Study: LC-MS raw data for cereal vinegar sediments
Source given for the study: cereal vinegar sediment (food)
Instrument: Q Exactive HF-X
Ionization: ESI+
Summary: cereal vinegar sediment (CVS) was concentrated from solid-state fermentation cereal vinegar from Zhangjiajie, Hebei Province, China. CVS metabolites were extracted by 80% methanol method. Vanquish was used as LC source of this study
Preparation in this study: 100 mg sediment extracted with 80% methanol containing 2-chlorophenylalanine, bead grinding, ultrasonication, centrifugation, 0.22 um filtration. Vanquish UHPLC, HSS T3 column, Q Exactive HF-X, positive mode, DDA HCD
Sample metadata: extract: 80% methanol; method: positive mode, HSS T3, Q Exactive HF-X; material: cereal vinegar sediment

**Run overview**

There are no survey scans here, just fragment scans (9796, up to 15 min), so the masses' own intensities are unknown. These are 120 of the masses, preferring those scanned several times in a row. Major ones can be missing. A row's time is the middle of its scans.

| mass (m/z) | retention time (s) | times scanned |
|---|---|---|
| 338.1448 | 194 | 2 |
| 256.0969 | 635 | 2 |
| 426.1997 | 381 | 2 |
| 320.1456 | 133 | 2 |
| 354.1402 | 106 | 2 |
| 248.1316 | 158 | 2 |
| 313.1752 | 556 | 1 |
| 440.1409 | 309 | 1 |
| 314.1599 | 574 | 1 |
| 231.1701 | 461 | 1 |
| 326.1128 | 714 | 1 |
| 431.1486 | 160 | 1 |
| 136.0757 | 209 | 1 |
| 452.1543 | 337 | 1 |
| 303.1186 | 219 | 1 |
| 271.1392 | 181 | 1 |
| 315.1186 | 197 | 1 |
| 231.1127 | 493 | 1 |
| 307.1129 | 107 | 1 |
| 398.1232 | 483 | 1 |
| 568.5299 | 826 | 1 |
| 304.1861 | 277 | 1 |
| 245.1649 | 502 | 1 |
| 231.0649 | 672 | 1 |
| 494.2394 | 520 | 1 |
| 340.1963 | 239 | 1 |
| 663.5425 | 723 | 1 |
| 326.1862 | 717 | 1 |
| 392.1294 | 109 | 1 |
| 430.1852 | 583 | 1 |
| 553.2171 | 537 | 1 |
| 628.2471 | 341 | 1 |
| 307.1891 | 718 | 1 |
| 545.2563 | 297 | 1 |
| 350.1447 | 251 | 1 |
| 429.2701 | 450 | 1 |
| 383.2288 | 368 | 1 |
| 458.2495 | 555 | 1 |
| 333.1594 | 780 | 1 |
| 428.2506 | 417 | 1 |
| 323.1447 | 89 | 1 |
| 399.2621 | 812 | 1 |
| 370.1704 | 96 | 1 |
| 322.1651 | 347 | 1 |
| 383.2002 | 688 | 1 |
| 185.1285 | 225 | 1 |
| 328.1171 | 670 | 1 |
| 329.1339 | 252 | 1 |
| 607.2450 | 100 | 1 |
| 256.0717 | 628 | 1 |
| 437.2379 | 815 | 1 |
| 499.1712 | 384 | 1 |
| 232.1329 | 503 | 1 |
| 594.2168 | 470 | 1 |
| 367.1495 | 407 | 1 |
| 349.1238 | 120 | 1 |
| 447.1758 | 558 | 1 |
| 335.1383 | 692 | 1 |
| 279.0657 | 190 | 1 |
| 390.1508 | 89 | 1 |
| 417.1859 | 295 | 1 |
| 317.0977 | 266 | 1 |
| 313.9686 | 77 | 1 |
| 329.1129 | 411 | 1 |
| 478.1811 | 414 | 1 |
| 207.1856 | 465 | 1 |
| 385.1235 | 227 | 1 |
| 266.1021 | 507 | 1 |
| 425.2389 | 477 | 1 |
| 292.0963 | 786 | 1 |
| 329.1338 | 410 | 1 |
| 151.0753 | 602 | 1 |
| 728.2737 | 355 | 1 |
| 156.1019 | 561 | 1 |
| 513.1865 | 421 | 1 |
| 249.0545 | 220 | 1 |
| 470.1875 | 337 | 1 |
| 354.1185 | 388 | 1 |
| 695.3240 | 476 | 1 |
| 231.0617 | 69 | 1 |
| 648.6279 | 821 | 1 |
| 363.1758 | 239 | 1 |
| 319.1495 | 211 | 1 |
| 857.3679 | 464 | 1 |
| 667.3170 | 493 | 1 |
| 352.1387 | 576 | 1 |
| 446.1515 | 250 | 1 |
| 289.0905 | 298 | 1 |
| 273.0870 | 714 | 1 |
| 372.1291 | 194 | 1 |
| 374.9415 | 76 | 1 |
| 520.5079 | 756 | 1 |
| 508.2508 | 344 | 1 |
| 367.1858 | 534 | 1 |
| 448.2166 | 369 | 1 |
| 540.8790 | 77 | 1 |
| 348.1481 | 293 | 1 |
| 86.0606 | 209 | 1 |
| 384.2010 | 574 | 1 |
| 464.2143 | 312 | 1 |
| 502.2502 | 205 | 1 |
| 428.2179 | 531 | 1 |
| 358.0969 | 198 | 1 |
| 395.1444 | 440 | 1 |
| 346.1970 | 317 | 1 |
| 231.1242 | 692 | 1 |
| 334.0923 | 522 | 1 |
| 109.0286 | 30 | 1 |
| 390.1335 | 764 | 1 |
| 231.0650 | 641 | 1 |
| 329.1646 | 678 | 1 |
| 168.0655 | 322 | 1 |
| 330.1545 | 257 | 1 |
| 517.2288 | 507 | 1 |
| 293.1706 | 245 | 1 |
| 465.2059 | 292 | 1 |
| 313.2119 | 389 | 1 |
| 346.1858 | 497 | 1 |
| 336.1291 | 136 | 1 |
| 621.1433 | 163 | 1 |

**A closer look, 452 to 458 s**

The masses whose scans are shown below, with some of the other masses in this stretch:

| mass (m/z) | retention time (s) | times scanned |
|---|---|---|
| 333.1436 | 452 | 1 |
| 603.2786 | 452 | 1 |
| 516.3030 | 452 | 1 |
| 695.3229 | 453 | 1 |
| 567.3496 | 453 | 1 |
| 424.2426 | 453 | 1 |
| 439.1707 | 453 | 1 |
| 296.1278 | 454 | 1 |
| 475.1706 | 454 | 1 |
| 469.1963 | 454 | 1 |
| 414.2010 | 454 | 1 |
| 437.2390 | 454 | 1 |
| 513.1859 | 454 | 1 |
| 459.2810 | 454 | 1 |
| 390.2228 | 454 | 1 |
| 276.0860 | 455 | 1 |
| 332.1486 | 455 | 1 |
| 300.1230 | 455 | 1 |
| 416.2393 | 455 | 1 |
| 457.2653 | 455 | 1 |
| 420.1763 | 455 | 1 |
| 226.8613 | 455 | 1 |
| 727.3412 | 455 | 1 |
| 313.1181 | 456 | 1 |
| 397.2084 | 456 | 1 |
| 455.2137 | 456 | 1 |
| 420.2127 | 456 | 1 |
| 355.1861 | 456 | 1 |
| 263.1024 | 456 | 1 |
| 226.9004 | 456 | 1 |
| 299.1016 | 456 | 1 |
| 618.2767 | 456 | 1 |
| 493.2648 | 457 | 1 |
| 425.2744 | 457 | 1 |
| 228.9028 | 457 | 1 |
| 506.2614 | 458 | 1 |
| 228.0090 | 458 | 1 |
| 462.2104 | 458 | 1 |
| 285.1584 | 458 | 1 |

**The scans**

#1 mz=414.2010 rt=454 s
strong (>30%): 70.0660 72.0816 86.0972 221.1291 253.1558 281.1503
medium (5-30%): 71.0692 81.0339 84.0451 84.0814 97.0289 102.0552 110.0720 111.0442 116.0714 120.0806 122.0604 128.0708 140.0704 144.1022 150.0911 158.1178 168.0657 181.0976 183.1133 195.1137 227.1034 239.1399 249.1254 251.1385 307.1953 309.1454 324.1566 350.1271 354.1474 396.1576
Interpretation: Low-mass fragments fit 144.1022 C7H14NO2+, 122.0604 C7H8NO+, 116.0714 C5H10NO2+, 111.0442 C6H7O2+, 110.0720 C5H8N3+, 102.0552 C4H8NO2+, 97.0289 C5H5O2+, 86.0972 C5H12N+, 84.0814 C5H10N+, 84.0451 C4H6NO+, 81.0339 C5H5O+, 72.0816 C4H10N+, 70.0660 C4H8N+.

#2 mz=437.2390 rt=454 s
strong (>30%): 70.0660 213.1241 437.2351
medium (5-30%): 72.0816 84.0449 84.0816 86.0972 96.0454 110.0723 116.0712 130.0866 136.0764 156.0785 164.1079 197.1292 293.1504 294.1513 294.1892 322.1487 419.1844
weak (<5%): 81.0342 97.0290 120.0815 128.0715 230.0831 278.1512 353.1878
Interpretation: C21H33N4O6+; most likely C21H32N4O6 as [M+H]+. No structure assigned. Likely class: Polypeptides.
Annotated peaks: 294.1513: C19H20NO2+; 293.1504: C15H21N2O4+; 278.1512: C14H20N3O3+; 230.0831: C13H12NO3+; 213.1241: C10H17N2O3+; 197.1292: C10H17N2O2+; 164.1079: C10H14NO+; 136.0764: C8H10NO+; 130.0866: C6H12NO2+; 128.0715: C6H10NO2+; 120.0815: C8H10N+; 116.0712: C5H10NO2+; 110.0723: C5H8N3+; 97.0290: C5H5O2+; 96.0454: C5H6NO+; 86.0972: C5H12N+; 84.0816: C5H10N+; 84.0449: C4H6NO+; 81.0342: C5H5O+; 72.0816: C4H10N+; 70.0660: C4H8N+

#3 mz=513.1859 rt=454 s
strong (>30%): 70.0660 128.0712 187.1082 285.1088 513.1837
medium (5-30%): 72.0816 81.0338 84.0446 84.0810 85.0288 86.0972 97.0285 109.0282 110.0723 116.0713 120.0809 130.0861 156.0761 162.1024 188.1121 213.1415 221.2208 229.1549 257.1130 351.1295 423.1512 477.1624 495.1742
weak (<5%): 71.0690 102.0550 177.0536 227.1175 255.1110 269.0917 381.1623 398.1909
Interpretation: Low-mass fragments fit 128.0712 C6H10NO2+, 120.0809 C8H10N+, 116.0713 C5H10NO2+, 102.0550 C4H8NO2+, 97.0285 C5H5O2+, 86.0972 C5H12N+, 85.0288 C4H5O2+, 84.0810 C5H10N+, 84.0446 C4H6NO+, 81.0338 C5H5O+, 72.0816 C4H10N+, 70.0660 C4H8N+.

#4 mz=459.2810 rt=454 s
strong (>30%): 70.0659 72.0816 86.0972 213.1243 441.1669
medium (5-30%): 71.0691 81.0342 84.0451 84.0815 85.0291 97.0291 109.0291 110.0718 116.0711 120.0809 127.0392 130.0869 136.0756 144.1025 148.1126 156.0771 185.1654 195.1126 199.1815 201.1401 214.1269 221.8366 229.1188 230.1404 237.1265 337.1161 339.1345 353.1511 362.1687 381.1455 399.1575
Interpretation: Ion formula probably C21H39N4O7+. The call may need more than this one scan.
Annotated peaks: 230.1404: C11H20NO4+; 229.1188: C10H17N2O4+; 213.1243: C10H17N2O3+; 201.1401: C13H17N2+; 199.1815: C11H23N2O+; 185.1654: C10H21N2O+; 156.0771: C6H10N3O2+; 148.1126: C10H14N+; 144.1025: C7H14NO2+; 136.0756: C8H10NO+; 130.0869: C6H12NO2+; 127.0392: C6H7O3+; 120.0809: C8H10N+; 116.0711: C5H10NO2+; 110.0718: C5H8N3+; 109.0291: C6H5O2+; 97.0291: C5H5O2+; 86.0972: C5H12N+; 85.0291: C4H5O2+; 84.0815: C5H10N+; 84.0451: C4H6NO+; 81.0342: C5H5O+; 72.0816: C4H10N+; 70.0659: C4H8N+

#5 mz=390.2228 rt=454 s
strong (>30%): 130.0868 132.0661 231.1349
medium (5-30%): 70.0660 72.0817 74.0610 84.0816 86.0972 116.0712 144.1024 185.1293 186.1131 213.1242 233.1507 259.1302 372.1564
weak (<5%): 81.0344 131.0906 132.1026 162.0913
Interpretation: Ion formula probably C17H32N3O7+.
Structure candidates for C17H31N3O7 [M+H]+, most likely first: CCN(CCN(CCN(CC(=O)O)CC(=O)C(C)C)CC(=O)O)CC(=O)O: 20%; CCCCN(CCN(CCN(CC(C)=O)CC(=O)O)CC(=O)O)CC(=O)O: 17%; not listed: 63%
Annotated peaks: 259.1302: C11H19N2O5+; 233.1507: C10H21N2O4+; 231.1349: C10H19N2O4+; 213.1242: C10H17N2O3+; 186.1131: C9H16NO3+; 185.1293: C9H17N2O2+; 162.0913: C10H12NO+; 144.1024: C7H14NO2+; 132.1026: C6H14NO2+; 132.0661: C5H10NO3+; 130.0868: C6H12NO2+; 116.0712: C5H10NO2+; 86.0972: C5H12N+; 84.0816: C5H10N+; 81.0344: C5H5O+; 74.0610: C3H8NO+; 72.0817: C4H10N+; 70.0660: C4H8N+

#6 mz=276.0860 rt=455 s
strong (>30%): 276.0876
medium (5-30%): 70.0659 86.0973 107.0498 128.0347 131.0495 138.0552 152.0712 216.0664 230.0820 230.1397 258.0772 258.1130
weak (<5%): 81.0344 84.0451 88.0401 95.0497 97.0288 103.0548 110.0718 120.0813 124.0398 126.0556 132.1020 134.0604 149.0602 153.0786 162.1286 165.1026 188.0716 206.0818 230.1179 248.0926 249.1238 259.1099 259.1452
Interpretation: Ion formula probably C14H14NO5+. A better scan would help confirm this.
Annotated peaks: 276.0876: C14H14NO5+ (precursor); 258.0772: C14H12NO4+ (H2O lost); 248.0926: C13H14NO4+ (CO lost); 230.0820: C13H12NO3+ (CH2O2 lost); 216.0664: C12H10NO3+ (C2H4O2 lost); 206.0818: C11H12NO3+ (C3H2O2 lost); 188.0716: C11H10NO2+ (C3H4O3 lost); 153.0786: C8H11NO2+•; 152.0712: C8H10NO2+; 149.0602: C9H9O2+; 138.0552: C7H8NO2+; 134.0604: C8H8NO+; 131.0495: C9H7O+; 128.0347: C5H6NO3+; 126.0556: C6H8NO2+; 124.0398: C6H6NO2+; 120.0813: C8H10N+; 107.0498: C7H7O+; 103.0548: C8H7+; 97.0288: C5H5O2+; 95.0497: C6H7O+; 88.0401: C3H6NO2+; 84.0451: C4H6NO+; 81.0344: C5H5O+; 70.0659: C4H8N+

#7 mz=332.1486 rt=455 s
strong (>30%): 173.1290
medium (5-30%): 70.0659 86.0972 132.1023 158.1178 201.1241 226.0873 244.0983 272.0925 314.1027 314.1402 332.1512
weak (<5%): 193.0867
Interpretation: Ion formula probably C18H22NO5+. The call may need more than this one scan. Much of the strong signal is not assigned to this ion.

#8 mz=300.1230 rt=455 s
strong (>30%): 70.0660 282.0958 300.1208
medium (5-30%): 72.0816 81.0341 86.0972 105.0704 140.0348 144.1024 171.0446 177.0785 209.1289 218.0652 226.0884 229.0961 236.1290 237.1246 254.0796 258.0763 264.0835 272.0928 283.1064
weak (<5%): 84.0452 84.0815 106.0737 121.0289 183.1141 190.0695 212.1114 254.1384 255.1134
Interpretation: Losses from the precursor: C2H4 to 272.0928. Low-mass fragments fit 144.1024 C7H14NO2+, 140.0348 C6H6NO3+, 105.0704 C8H9+, 86.0972 C5H12N+, 81.0341 C5H5O+, 72.0816 C4H10N+, 70.0660 C4H8N+.

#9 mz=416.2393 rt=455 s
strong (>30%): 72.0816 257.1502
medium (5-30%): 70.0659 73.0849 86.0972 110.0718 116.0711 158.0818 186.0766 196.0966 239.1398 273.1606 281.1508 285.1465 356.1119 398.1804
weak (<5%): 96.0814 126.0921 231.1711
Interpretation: C19H34N3O7+; most likely C19H33N3O7 as [M+H]+. No structure assigned.
Annotated peaks: 285.1465: C13H21N2O5+; 281.1508: C14H21N2O4+; 273.1606: C16H21N2O2+; 257.1502: C12H21N2O4+; 239.1398: C12H19N2O3+; 231.1711: C11H23N2O3+; 186.0766: C8H12NO4+; 158.0818: C7H12NO3+; 126.0921: C7H12NO+; 116.0711: C5H10NO2+; 110.0718: C5H8N3+; 96.0814: C6H10N+; 86.0972: C5H12N+; 72.0816: C4H10N+; 70.0659: C4H8N+

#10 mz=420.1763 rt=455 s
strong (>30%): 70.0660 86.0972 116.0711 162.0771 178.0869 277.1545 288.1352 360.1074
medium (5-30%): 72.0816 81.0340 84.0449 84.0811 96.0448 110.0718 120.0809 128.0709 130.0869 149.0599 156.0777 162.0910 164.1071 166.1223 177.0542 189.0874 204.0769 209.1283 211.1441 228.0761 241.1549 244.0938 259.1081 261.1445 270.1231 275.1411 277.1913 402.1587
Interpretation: Ion formula probably C20H26N3O7+.
Annotated peaks: 288.1352: C15H18N3O3+; 275.1411: C15H19N2O3+; 270.1231: C12H18N2O5+•; 259.1081: C14H15N2O3+; 244.0938: C9H14N3O5+; 241.1549: C12H21N2O3+; 211.1441: C11H19N2O2+; 204.0769: C10H10N3O2+; 189.0874: C7H13N2O4+; 178.0869: C10H12NO2+; 177.0542: C8H7N3O2+•; 164.1071: C10H14NO+; 162.0771: C6H12NO4+; 156.0777: C6H10N3O2+; 149.0599: C9H9O2+; 130.0869: C6H12NO2+; 128.0709: C6H10NO2+; 120.0809: C8H10N+; 116.0711: C5H10NO2+; 110.0718: C5H8N3+; 96.0448: C5H6NO+; 86.0972: C5H12N+; 84.0811: C5H10N+; 84.0449: C4H6NO+; 81.0340: C5H5O+; 72.0816: C4H10N+; 70.0660: C4H8N+

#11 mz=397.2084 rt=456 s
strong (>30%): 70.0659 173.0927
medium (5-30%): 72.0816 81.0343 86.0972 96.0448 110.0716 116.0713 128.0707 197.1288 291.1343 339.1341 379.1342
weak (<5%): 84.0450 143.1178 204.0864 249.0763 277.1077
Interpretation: C18H29N4O6+; most likely C18H28N4O6 as [M+H]+. No structure assigned.
Annotated peaks: 291.1343: C15H19N2O4+; 277.1077: C15H17O5+; 249.0763: C13H13O5+; 197.1288: C10H17N2O2+; 173.0927: C7H13N2O3+; 143.1178: C7H15N2O+; 128.0707: C6H10NO2+; 116.0713: C5H10NO2+; 110.0716: C5H8N3+; 96.0448: C5H6NO+; 86.0972: C5H12N+; 84.0450: C4H6NO+; 81.0343: C5H5O+; 72.0816: C4H10N+; 70.0659: C4H8N+

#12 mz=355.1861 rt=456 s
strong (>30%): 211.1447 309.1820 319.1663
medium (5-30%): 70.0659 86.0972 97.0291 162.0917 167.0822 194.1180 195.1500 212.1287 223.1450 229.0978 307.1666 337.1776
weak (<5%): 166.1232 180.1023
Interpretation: The ion is C17H27N2O6+.
Annotated peaks: 337.1776: C17H25N2O5+ (H2O lost); 319.1663: C17H23N2O4+ (2 H2O lost); 309.1820: C16H25N2O4+ (CH2O2 lost); 307.1666: C16H23N2O4+ (CH4O2 lost); 223.1450: C12H19N2O2+; 212.1287: C11H18NO3+; 211.1447: C11H19N2O2+; 195.1500: C11H19N2O+; 194.1180: C11H16NO2+; 180.1023: C10H14NO2+; 167.0822: C8H11N2O2+; 166.1232: C10H16NO+; 162.0917: C10H12NO+; 97.0291: C5H5O2+; 86.0972: C5H12N+; 70.0659: C4H8N+

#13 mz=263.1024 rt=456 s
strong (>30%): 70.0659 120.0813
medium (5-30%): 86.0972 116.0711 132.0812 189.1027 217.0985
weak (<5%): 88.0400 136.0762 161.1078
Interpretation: C13H15N2O4+; most likely C13H14N2O4 as [M+H]+. No structure assigned.
Annotated peaks: 217.0985: C12H13N2O2+ (CH2O2 lost); 189.1027: C11H13N2O+ (C2H2O3 lost); 161.1078: C10H13N2+; 136.0762: C8H10NO+; 132.0812: C9H10N+; 120.0813: C8H10N+; 116.0711: C5H10NO2+; 88.0400: C3H6NO2+; 70.0659: C4H8N+

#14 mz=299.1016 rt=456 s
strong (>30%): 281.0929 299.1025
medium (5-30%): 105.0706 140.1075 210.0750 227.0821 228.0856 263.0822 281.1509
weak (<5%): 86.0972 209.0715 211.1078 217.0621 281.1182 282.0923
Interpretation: Losses from the precursor: H2O to 281.0929, 2 H2O to 263.0822. Candidate ion formulas, none certain: C16H15N2O4+ 0.72. If right, neutral C16H14N2O4, [M+H]+. Assuming C16H15N2O4+: peaks explained: 281.0929 C16H13N2O3+, 263.0822 C16H11N2O2+, 227.0821 C13H11N2O2+, 217.0621 C11H9N2O3+, 209.0715 C13H9N2O+, 105.0706 C8H9+. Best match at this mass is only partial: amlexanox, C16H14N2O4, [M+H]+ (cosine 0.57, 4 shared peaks).

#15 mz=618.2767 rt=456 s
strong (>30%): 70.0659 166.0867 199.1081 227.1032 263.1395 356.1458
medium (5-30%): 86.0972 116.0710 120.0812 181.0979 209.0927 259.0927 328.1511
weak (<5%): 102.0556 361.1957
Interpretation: C29H40N5O10+; most likely C29H39N5O10 as [M+H]+. No structure assigned.
Annotated peaks: 356.1458: C15H22N3O7+; 328.1511: C14H22N3O6+; 263.1395: C14H19N2O3+; 227.1032: C10H15N2O4+; 209.0927: C10H13N2O3+; 199.1081: C9H15N2O3+; 181.0979: C9H13N2O2+; 166.0867: C9H12NO2+; 120.0812: C8H10N+; 116.0710: C5H10NO2+; 102.0556: C4H8NO2+; 86.0972: C5H12N+; 70.0659: C4H8N+

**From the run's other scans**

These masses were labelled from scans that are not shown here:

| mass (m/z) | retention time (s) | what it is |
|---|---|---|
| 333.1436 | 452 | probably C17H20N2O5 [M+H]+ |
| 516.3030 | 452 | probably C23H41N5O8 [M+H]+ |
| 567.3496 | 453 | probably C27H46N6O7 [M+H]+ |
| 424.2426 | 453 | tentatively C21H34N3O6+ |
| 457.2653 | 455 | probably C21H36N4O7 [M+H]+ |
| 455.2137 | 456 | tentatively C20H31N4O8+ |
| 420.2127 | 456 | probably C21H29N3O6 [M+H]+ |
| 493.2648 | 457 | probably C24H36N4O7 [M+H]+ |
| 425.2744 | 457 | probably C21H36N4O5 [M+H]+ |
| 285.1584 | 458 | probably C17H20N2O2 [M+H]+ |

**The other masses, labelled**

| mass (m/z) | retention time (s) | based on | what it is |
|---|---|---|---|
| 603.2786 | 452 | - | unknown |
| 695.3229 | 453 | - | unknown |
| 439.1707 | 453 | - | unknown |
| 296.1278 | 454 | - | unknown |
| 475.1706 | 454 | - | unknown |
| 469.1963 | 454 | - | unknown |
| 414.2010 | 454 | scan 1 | unknown |
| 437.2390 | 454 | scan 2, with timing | probably [M+NH4]+ of the molecule that gives 420.2127 (C21H29N3O6) |
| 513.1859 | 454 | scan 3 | unknown |
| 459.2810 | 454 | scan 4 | tentatively C21H39N4O7+ |
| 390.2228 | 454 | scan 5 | tentatively C17H32N3O7+ |
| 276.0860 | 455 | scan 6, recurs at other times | tentatively C14H14NO5+ (perhaps background, or a peak's tail) |
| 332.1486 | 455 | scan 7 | tentatively C18H22NO5+ (the spectrum may be mixed) |
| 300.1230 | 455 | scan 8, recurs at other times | unknown (perhaps background, or a peak's tail) |
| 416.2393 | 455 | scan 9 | probably C19H33N3O7 [M+H]+ |
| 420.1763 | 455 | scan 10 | tentatively C20H26N3O7+ |
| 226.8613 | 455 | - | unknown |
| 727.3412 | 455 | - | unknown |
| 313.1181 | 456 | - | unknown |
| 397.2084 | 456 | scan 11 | probably C18H28N4O6 [M+H]+ |
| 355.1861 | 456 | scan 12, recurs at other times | C17H27N2O6+ (perhaps background, or a peak's tail) |
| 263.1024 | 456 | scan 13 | probably C13H14N2O4 [M+H]+ |
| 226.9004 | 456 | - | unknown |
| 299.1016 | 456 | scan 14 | unknown |
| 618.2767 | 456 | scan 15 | probably C29H39N5O10 [M+H]+ |
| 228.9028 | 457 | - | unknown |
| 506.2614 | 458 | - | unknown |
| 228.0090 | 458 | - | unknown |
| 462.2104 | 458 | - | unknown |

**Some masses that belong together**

- At 456 s, 2 masses probably come from one molecule, C21H29N3O6: 420.2127 [M+H]+ and 437.2390 [M+NH4]+.